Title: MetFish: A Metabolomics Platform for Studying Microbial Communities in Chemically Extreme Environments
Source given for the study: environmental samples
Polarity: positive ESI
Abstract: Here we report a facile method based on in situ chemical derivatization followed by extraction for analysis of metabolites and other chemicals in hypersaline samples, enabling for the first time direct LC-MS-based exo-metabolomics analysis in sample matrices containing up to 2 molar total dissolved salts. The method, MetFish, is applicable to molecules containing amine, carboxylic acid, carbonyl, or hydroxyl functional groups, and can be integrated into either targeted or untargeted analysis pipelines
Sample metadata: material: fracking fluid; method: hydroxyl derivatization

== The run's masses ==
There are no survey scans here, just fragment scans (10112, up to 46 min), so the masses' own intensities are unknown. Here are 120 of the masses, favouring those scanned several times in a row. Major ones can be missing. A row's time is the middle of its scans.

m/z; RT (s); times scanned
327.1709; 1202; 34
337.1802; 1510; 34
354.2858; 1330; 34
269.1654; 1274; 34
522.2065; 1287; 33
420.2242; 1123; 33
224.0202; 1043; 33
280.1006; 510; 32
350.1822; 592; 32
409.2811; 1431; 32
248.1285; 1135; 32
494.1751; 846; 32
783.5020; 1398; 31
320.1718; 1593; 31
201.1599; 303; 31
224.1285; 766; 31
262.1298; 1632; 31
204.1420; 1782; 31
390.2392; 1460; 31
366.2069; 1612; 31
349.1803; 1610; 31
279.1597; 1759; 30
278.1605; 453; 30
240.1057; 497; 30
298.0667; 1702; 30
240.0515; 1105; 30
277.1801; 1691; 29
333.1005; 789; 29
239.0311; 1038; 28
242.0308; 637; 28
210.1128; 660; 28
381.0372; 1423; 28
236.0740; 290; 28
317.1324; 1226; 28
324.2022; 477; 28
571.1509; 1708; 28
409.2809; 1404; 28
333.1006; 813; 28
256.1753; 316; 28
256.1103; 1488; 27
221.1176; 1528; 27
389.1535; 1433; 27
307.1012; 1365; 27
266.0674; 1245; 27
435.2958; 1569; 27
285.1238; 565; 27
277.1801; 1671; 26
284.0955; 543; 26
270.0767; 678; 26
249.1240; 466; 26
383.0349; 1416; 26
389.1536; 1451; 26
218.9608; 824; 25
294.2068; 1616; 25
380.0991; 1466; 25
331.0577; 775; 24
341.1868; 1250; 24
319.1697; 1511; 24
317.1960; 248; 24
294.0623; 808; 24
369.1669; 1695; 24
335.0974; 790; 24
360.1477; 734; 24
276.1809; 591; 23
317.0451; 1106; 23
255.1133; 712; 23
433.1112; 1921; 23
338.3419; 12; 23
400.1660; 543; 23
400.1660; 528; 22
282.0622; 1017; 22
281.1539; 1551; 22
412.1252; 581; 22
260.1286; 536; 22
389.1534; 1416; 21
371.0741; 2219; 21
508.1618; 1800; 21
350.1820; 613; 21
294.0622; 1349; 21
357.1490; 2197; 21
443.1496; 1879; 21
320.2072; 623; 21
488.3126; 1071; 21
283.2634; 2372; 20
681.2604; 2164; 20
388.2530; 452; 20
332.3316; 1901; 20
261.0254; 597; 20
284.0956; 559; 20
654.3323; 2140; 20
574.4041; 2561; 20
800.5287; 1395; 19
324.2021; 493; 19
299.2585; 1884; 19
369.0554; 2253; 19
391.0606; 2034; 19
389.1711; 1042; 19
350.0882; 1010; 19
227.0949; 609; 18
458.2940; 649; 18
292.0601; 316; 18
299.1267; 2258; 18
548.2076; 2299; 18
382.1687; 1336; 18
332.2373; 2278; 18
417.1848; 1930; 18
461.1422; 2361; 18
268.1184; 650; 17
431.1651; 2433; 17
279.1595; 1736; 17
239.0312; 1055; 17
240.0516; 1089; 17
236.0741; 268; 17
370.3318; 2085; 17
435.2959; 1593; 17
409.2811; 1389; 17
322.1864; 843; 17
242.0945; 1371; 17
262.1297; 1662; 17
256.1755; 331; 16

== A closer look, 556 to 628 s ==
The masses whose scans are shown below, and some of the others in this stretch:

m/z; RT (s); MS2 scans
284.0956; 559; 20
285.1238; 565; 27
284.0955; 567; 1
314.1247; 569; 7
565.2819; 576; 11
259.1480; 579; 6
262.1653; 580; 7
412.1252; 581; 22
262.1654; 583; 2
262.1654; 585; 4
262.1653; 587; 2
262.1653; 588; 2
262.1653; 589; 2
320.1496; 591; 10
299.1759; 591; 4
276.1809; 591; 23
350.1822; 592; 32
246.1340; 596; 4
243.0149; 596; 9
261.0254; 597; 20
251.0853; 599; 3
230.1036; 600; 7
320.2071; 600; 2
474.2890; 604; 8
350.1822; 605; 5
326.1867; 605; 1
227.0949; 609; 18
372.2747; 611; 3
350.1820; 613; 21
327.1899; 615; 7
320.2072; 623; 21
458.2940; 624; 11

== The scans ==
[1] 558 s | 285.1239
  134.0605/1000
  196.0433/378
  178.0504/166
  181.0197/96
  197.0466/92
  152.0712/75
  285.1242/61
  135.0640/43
Ion formula probably C16H17N2O3+. Estimated probability 0.89.
Peaks:
  m/z 285.1242 precursor
  m/z 178.0504 C9H8NO3+
  m/z 152.0712 C8H10NO2+
  m/z 134.0605 C8H8NO+

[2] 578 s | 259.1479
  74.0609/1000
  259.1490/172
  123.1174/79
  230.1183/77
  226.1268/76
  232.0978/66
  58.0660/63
Tentative formulas, best first: C12H23N2O2S+, score 0.52. Assuming C12H23N2O2S+: fragment formulas: 123.1174 C9H15+, 74.0609 C3H8NO+, 58.0660 C3H8N+. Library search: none.

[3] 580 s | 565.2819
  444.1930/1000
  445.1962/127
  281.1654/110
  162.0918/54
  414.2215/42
Ion C34H37N4O4+, likely [M+H]+ of C34H36N4O4; structure open. Estimated probability 0.94. Class: Benzene and substituted derivatives.
Peaks:
  m/z 444.1930 C26H26N3O4+
  m/z 281.1654 C18H21N2O+
  m/z 162.0918 C10H12NO+

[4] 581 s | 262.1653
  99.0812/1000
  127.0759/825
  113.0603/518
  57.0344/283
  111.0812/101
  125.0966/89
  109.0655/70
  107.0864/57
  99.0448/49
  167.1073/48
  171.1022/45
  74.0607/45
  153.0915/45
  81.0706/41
Ion C12H24NO5+, likely [M+NH4]+ of C12H20O5; structure open. Estimated probability 0.98.
Peaks:
  m/z 171.1022 C9H15O3+
  m/z 167.1073 C10H15O2+
  m/z 153.0915 C9H13O2+
  m/z 127.0759 C7H11O2+
  m/z 125.0966 C8H13O+
  m/z 113.0603 C6H9O2+
  m/z 111.0812 C7H11O+
  m/z 109.0655 C7H9O+
  m/z 107.0864 C8H11+
  m/z 99.0812 C6H11O+
  m/z 99.0448 C5H7O2+
  m/z 81.0706 C6H9+
  m/z 57.0344 C3H5O+

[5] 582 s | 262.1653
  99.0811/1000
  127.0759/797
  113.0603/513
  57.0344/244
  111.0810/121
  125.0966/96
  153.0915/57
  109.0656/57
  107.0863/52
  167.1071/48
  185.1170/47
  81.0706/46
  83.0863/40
Ion C12H24NO5+, likely [M+NH4]+ of C12H20O5; structure open. Estimated probability 0.97.
Peaks:
  m/z 167.1071 C10H15O2+
  m/z 153.0915 C9H13O2+
  m/z 127.0759 C7H11O2+
  m/z 125.0966 C8H13O+
  m/z 113.0603 C6H9O2+
  m/z 111.0810 C7H11O+
  m/z 109.0656 C7H9O+
  m/z 107.0863 C8H11+
  m/z 99.0811 C6H11O+
  m/z 83.0863 C6H11+
  m/z 81.0706 C6H9+
  m/z 57.0344 C3H5O+

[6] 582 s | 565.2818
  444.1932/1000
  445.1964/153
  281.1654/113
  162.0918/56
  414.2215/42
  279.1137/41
Ion C34H37N4O4+, likely [M+H]+ of C34H36N4O4; structure open. Estimated probability 0.94. Class: Benzene and substituted derivatives.
Peaks:
  m/z 444.1932 C26H26N3O4+
  m/z 281.1654 C18H21N2O+
  m/z 279.1137 C17H15N2O2+
  m/z 162.0918 C10H12NO+

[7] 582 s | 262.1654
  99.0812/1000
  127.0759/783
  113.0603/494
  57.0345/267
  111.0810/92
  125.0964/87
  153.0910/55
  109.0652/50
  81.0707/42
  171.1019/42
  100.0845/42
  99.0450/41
Ion C12H24NO5+, likely [M+NH4]+ of C12H20O5; structure open. Estimated probability 0.98.
Peaks:
  m/z 171.1019 C9H15O3+
  m/z 153.0910 C9H13O2+
  m/z 127.0759 C7H11O2+
  m/z 125.0964 C8H13O+
  m/z 113.0603 C6H9O2+
  m/z 111.0810 C7H11O+
  m/z 109.0652 C7H9O+
  m/z 99.0812 C6H11O+
  m/z 99.0450 C5H7O2+
  m/z 81.0707 C6H9+
  m/z 57.0345 C3H5O+

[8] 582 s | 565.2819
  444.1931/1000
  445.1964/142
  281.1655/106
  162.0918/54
Ion C34H37N4O4+, likely [M+H]+ of C34H36N4O4; structure open. Estimated probability 0.94. Class: Benzene and substituted derivatives.
Peaks:
  m/z 444.1931 C26H26N3O4+
  m/z 281.1655 C18H21N2O+
  m/z 162.0918 C10H12NO+

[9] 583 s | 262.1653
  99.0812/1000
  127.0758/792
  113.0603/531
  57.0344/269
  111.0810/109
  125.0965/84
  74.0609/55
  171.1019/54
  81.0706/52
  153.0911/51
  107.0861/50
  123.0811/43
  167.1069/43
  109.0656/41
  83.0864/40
Ion C12H24NO5+, likely [M+NH4]+ of C12H20O5; structure open. Estimated probability 0.94.
Peaks:
  m/z 171.1019 C9H15O3+
  m/z 167.1069 C10H15O2+
  m/z 153.0911 C9H13O2+
  m/z 127.0758 C7H11O2+
  m/z 125.0965 C8H13O+
  m/z 123.0811 C8H11O+
  m/z 113.0603 C6H9O2+
  m/z 111.0810 C7H11O+
  m/z 109.0656 C7H9O+
  m/z 107.0861 C8H11+
  m/z 99.0812 C6H11O+
  m/z 83.0864 C6H11+
  m/z 81.0706 C6H9+
  m/z 57.0344 C3H5O+

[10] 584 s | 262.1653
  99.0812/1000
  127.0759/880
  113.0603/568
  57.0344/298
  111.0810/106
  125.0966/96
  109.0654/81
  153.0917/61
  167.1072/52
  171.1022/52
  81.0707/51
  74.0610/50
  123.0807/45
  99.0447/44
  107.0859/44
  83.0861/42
Ion C12H24NO5+, likely [M+NH4]+ of C12H20O5; structure open. Estimated probability 0.97.
Peaks:
  m/z 171.1022 C9H15O3+
  m/z 167.1072 C10H15O2+
  m/z 153.0917 C9H13O2+
  m/z 127.0759 C7H11O2+
  m/z 125.0966 C8H13O+
  m/z 123.0807 C8H11O+
  m/z 113.0603 C6H9O2+
  m/z 111.0810 C7H11O+
  m/z 109.0654 C7H9O+
  m/z 107.0859 C8H11+
  m/z 99.0812 C6H11O+
  m/z 99.0447 C5H7O2+
  m/z 83.0861 C6H11+
  m/z 81.0707 C6H9+
  m/z 57.0344 C3H5O+

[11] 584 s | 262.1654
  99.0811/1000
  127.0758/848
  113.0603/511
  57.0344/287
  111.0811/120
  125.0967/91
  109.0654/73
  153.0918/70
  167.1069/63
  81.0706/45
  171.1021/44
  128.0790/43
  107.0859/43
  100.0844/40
Ion C12H24NO5+, likely [M+NH4]+ of C12H20O5; structure open. Estimated probability 0.95.
Peaks:
  m/z 171.1021 C9H15O3+
  m/z 167.1069 C10H15O2+
  m/z 153.0918 C9H13O2+
  m/z 127.0758 C7H11O2+
  m/z 125.0967 C8H13O+
  m/z 113.0603 C6H9O2+
  m/z 111.0811 C7H11O+
  m/z 109.0654 C7H9O+
  m/z 107.0859 C8H11+
  m/z 99.0811 C6H11O+
  m/z 81.0706 C6H9+
  m/z 57.0344 C3H5O+

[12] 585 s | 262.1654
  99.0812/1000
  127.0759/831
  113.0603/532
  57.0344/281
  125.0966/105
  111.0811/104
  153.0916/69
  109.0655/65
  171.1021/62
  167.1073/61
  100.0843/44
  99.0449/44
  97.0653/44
Ion C12H24NO5+, likely [M+NH4]+ of C12H20O5; structure open. Estimated probability 0.94.
Peaks:
  m/z 171.1021 C9H15O3+
  m/z 167.1073 C10H15O2+
  m/z 153.0916 C9H13O2+
  m/z 127.0759 C7H11O2+
  m/z 125.0966 C8H13O+
  m/z 113.0603 C6H9O2+
  m/z 111.0811 C7H11O+
  m/z 109.0655 C7H9O+
  m/z 99.0812 C6H11O+
  m/z 99.0449 C5H7O2+
  m/z 97.0653 C6H9O+
  m/z 57.0344 C3H5O+

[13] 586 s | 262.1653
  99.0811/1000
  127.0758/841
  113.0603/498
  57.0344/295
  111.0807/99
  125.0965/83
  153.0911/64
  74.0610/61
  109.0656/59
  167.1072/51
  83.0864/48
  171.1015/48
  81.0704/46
Ion C12H24NO5+, likely [M+NH4]+ of C12H20O5; structure open. Estimated probability 0.95.
Peaks:
  m/z 167.1072 C10H15O2+
  m/z 153.0911 C9H13O2+
  m/z 127.0758 C7H11O2+
  m/z 125.0965 C8H13O+
  m/z 113.0603 C6H9O2+
  m/z 111.0807 C7H11O+
  m/z 109.0656 C7H9O+
  m/z 99.0811 C6H11O+
  m/z 83.0864 C6H11+
  m/z 81.0704 C6H9+
  m/z 57.0344 C3H5O+

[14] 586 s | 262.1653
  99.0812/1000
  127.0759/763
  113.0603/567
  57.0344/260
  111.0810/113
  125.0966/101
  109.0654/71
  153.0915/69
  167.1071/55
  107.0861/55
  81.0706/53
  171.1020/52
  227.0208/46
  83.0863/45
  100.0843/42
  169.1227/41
Ion C12H24NO5+, likely [M+NH4]+ of C12H20O5; structure open. Estimated probability 0.94.
Peaks:
  m/z 171.1020 C9H15O3+
  m/z 169.1227 C10H17O2+
  m/z 167.1071 C10H15O2+
  m/z 153.0915 C9H13O2+
  m/z 127.0759 C7H11O2+
  m/z 125.0966 C8H13O+
  m/z 113.0603 C6H9O2+
  m/z 111.0810 C7H11O+
  m/z 109.0654 C7H9O+
  m/z 107.0861 C8H11+
  m/z 99.0812 C6H11O+
  m/z 83.0863 C6H11+
  m/z 81.0706 C6H9+
  m/z 57.0344 C3H5O+

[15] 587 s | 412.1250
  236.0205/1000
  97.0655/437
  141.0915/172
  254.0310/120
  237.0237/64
Tentative formulas, best first: C19H26NO5S2+, score 0.83. Top candidate: [M+H]+ of C19H25NO5S2. Assuming C19H26NO5S2+: fragment formulas: 254.0310 C11H12NO2S2+, 236.0205 C11H10NOS2+, 141.0915 C8H13O2+, 97.0655 C6H9O+. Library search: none.

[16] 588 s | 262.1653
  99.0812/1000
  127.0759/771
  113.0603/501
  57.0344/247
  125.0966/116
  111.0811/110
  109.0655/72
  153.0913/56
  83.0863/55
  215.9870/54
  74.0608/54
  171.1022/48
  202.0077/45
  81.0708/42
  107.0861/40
Ion C12H24NO5+, likely [M+NH4]+ of C12H20O5; structure open. Estimated probability 0.93.
Peaks:
  m/z 171.1022 C9H15O3+
  m/z 153.0913 C9H13O2+
  m/z 127.0759 C7H11O2+
  m/z 125.0966 C8H13O+
  m/z 113.0603 C6H9O2+
  m/z 111.0811 C7H11O+
  m/z 109.0655 C7H9O+
  m/z 107.0861 C8H11+
  m/z 99.0812 C6H11O+
  m/z 83.0863 C6H11+
  m/z 81.0708 C6H9+
  m/z 57.0344 C3H5O+

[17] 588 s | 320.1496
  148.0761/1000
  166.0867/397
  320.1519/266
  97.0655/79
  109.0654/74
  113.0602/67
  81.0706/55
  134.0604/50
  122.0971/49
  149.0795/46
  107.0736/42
Ion C17H22NO5+, likely [M+H]+ of C17H21NO5; structure open. Estimated probability 0.87.
Peaks:
  m/z 320.1519 precursor
  m/z 166.0867 C9H12NO2+
  m/z 148.0761 C9H10NO+
  m/z 134.0604 C8H8NO+
  m/z 122.0971 C8H12N+
  m/z 113.0602 C6H9O2+
  m/z 109.0654 C7H9O+
  m/z 97.0655 C6H9O+
  m/z 81.0706 C6H9+

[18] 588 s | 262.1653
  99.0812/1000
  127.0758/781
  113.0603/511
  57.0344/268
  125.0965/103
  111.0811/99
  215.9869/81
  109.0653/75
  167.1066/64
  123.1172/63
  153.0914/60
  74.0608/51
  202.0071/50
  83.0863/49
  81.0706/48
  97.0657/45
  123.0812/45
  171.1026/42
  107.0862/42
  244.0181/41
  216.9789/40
Ion C12H24NO5+, likely [M+NH4]+ of C12H20O5; structure open. Estimated probability 0.93.
Peaks:
  m/z 171.1026 C9H15O3+
  m/z 167.1066 C10H15O2+
  m/z 153.0914 C9H13O2+
  m/z 127.0758 C7H11O2+
  m/z 125.0965 C8H13O+
  m/z 123.1172 C9H15+
  m/z 123.0812 C8H11O+
  m/z 113.0603 C6H9O2+
  m/z 111.0811 C7H11O+
  m/z 109.0653 C7H9O+
  m/z 107.0862 C8H11+
  m/z 99.0812 C6H11O+
  m/z 97.0657 C6H9O+
  m/z 83.0863 C6H11+
  m/z 81.0706 C6H9+
  m/z 57.0344 C3H5O+

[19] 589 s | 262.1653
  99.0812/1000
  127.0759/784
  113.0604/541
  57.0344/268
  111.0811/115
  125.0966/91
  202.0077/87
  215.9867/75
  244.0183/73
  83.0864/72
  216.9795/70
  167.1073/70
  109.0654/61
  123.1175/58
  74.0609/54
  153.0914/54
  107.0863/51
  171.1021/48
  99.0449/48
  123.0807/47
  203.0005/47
Ion C12H24NO5+, likely [M+NH4]+ of C12H20O5; structure open. Estimated probability 0.93.
Peaks:
  m/z 171.1021 C9H15O3+
  m/z 167.1073 C10H15O2+
  m/z 153.0914 C9H13O2+
  m/z 127.0759 C7H11O2+
  m/z 125.0966 C8H13O+
  m/z 123.1175 C9H15+
  m/z 123.0807 C8H11O+
  m/z 113.0604 C6H9O2+
  m/z 111.0811 C7H11O+
  m/z 109.0654 C7H9O+
  m/z 107.0863 C8H11+
  m/z 99.0812 C6H11O+
  m/z 99.0449 C5H7O2+
  m/z 83.0864 C6H11+
  m/z 57.0344 C3H5O+

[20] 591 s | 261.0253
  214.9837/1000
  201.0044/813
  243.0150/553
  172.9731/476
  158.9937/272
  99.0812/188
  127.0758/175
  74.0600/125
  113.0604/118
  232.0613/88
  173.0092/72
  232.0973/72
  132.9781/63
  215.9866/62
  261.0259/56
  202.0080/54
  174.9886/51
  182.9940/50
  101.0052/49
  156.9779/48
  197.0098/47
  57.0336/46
Ion C10H13O4S2+, likely [M+H]+ of C10H12O4S2; structure open. Estimated probability 0.89.
Peaks:
  m/z 261.0259 precursor
  m/z 243.0150 C10H11O3S2+
  m/z 214.9837 C8H7O3S2+
  m/z 201.0044 C8H9O2S2+
  m/z 197.0098 C9H9OS2+
  m/z 182.9940 C8H7OS2+
  m/z 174.9886 C6H7O2S2+
  m/z 173.0092 C7H9OS2+
  m/z 172.9731 C6H5O2S2+
  m/z 158.9937 C6H7OS2+
  m/z 156.9779 C6H5OS2+
  m/z 132.9781 C4H5OS2+
  m/z 127.0758 C7H11O2+
  m/z 113.0604 C6H9O2+
  m/z 101.0052 C4H5OS+
  m/z 99.0812 C6H11O+
  m/z 57.0336 C3H5O+

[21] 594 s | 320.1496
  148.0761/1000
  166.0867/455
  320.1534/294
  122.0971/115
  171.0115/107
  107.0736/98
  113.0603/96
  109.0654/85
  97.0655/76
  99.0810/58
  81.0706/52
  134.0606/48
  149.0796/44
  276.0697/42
Ion C17H22NO5+, likely [M+H]+ of C17H21NO5; structure open. Estimated probability 0.87.
Peaks:
  m/z 320.1534 precursor
  m/z 166.0867 C9H12NO2+
  m/z 148.0761 C9H10NO+
  m/z 134.0606 C8H8NO+
  m/z 122.0971 C8H12N+
  m/z 113.0603 C6H9O2+
  m/z 109.0654 C7H9O+
  m/z 99.0810 C6H11O+
  m/z 97.0655 C6H9O+
  m/z 81.0706 C6H9+

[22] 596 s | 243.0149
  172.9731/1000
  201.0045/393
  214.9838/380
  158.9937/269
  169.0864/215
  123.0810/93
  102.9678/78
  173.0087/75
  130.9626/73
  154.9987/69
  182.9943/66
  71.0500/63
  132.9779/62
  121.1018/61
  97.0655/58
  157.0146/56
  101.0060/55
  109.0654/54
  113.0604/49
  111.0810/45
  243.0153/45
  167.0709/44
Appears at about the same time as scan 20, and together they fit one molecule, C10H12O4S2, as [M+H]+ there and [M+H-H2O]+ here. So this ion is probably C10H11O3S2+.
Peaks:
  m/z 243.0153 precursor
  m/z 214.9838 C8H7O3S2+
  m/z 201.0045 C8H9O2S2+
  m/z 182.9943 C8H7OS2+
  m/z 172.9731 C6H5O2S2+
  m/z 167.0709 C9H11O3+
  m/z 158.9937 C6H7OS2+
  m/z 157.0146 C7H9S2+
  m/z 154.9987 C7H7S2+
  m/z 132.9779 C4H5OS2+
  m/z 130.9626 C4H3OS2+
  m/z 123.0810 C8H11O+
  m/z 113.0604 C6H9O2+
  m/z 111.0810 C7H11O+
  m/z 109.0654 C7H9O+
  m/z 102.9678 C3H3S2+
  m/z 101.0060 C4H5OS+
  m/z 97.0655 C6H9O+
  m/z 71.0500 C4H7O+

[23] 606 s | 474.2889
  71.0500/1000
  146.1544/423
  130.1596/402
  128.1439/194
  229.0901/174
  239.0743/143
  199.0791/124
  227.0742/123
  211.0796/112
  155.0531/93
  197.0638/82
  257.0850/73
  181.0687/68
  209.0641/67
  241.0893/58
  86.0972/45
Tentative formulas, best first: C24H44NO6S+, score 0.82. Assuming C24H44NO6S+: fragments: 229.0901 C11H17O3S+, 211.0796 C11H15O2S+, 209.0641 C11H13O2S+, 199.0791 C10H15O2S+, 197.0638 C10H13O2S+, 181.0687 C10H13OS+, 155.0531 C8H11OS+, 146.1544 C8H20NO+, 130.1596 C8H20N+, 128.1439 C8H18N+, 86.0972 C5H12N+, 71.0500 C4H7O+. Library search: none.

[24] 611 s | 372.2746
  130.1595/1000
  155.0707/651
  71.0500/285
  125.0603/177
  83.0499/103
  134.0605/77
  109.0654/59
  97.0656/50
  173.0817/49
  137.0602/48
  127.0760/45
Ion C20H38NO5+, likely [M+H]+ of C20H37NO5; structure open. Estimated probability 0.75.
Peaks:
  m/z 173.0817 C8H13O4+
  m/z 155.0707 C8H11O3+
  m/z 137.0602 C8H9O2+
  m/z 134.0605 C8H8NO+
  m/z 130.1595 C8H20N+
  m/z 127.0760 C7H11O2+
  m/z 125.0603 C7H9O2+
  m/z 109.0654 C7H9O+
  m/z 97.0656 C6H9O+
  m/z 83.0499 C5H7O+
  m/z 71.0500 C4H7O+

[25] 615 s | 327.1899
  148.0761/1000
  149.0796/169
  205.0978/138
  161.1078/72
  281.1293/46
Ion formula probably C19H24N3O2+. What was isolated is the M+1 isotope of that ion. Estimated probability 0.53.

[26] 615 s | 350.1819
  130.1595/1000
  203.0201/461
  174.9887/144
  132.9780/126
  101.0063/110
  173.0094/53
Small ions: 130.1595 C8H20N+. No formula scored well. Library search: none.

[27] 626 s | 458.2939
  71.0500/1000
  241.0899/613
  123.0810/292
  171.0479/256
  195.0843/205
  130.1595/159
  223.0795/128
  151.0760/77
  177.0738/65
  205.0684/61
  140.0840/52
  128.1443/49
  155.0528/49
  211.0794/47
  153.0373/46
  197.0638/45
Tentative formulas, best first: C24H44NO5S+, score 0.88. Assuming C24H44NO5S+: assigned product ions: 223.0795 C12H15O2S+, 211.0794 C11H15O2S+, 205.0684 C12H13OS+, 197.0638 C10H13O2S+, 195.0843 C11H15OS+, 177.0738 C11H13S+, 171.0479 C8H11O2S+, 155.0528 C8H11OS+, 153.0373 C8H9OS+, 151.0760 C9H11O2+, 130.1595 C8H20N+, 128.1443 C8H18N+, 123.0810 C8H11O+, 71.0500 C4H7O+. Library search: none.

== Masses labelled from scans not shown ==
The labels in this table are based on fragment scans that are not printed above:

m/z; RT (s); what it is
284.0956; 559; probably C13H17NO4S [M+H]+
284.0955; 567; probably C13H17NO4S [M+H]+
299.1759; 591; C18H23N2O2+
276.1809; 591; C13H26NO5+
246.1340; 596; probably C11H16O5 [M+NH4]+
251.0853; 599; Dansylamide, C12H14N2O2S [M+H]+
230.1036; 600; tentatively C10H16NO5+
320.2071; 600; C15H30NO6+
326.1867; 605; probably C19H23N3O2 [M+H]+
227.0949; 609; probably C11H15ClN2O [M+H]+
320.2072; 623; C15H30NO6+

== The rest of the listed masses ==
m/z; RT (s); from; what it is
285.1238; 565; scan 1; tentatively C16H17N2O3+
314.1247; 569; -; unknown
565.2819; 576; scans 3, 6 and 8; probably C34H36N4O4 [M+H]+
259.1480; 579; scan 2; unknown
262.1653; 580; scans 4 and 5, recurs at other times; probably C12H20O5 [M+NH4]+ (perhaps background, or a peak's tail)
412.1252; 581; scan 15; unknown
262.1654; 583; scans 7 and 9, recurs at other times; probably C12H20O5 [M+NH4]+ (perhaps background, or a peak's tail)
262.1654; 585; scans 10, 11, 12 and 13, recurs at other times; probably C12H20O5 [M+NH4]+ (perhaps background, or a peak's tail)
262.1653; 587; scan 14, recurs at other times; probably C12H20O5 [M+NH4]+ (perhaps background, or a peak's tail)
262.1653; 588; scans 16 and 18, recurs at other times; probably C12H20O5 [M+NH4]+ (perhaps background, or a peak's tail)
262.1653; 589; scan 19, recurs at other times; probably C12H20O5 [M+NH4]+ (perhaps background, or a peak's tail)
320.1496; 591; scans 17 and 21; probably C17H21NO5 [M+H]+
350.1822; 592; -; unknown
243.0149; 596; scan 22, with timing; probably [M+H-H2O]+ of the molecule that gives 261.0254 (C10H12O4S2)
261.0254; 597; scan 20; probably C10H12O4S2 [M+H]+
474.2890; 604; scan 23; unknown
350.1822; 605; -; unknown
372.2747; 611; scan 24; probably C20H37NO5 [M+H]+
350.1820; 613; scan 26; unknown
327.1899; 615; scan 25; perhaps an isotope peak of C19H24N3O2+
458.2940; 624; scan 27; unknown

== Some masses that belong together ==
- At 597 s, 2 masses probably come from one molecule, C10H12O4S2: 261.0254 [M+H]+ and 243.0149 [M+H-H2O]+.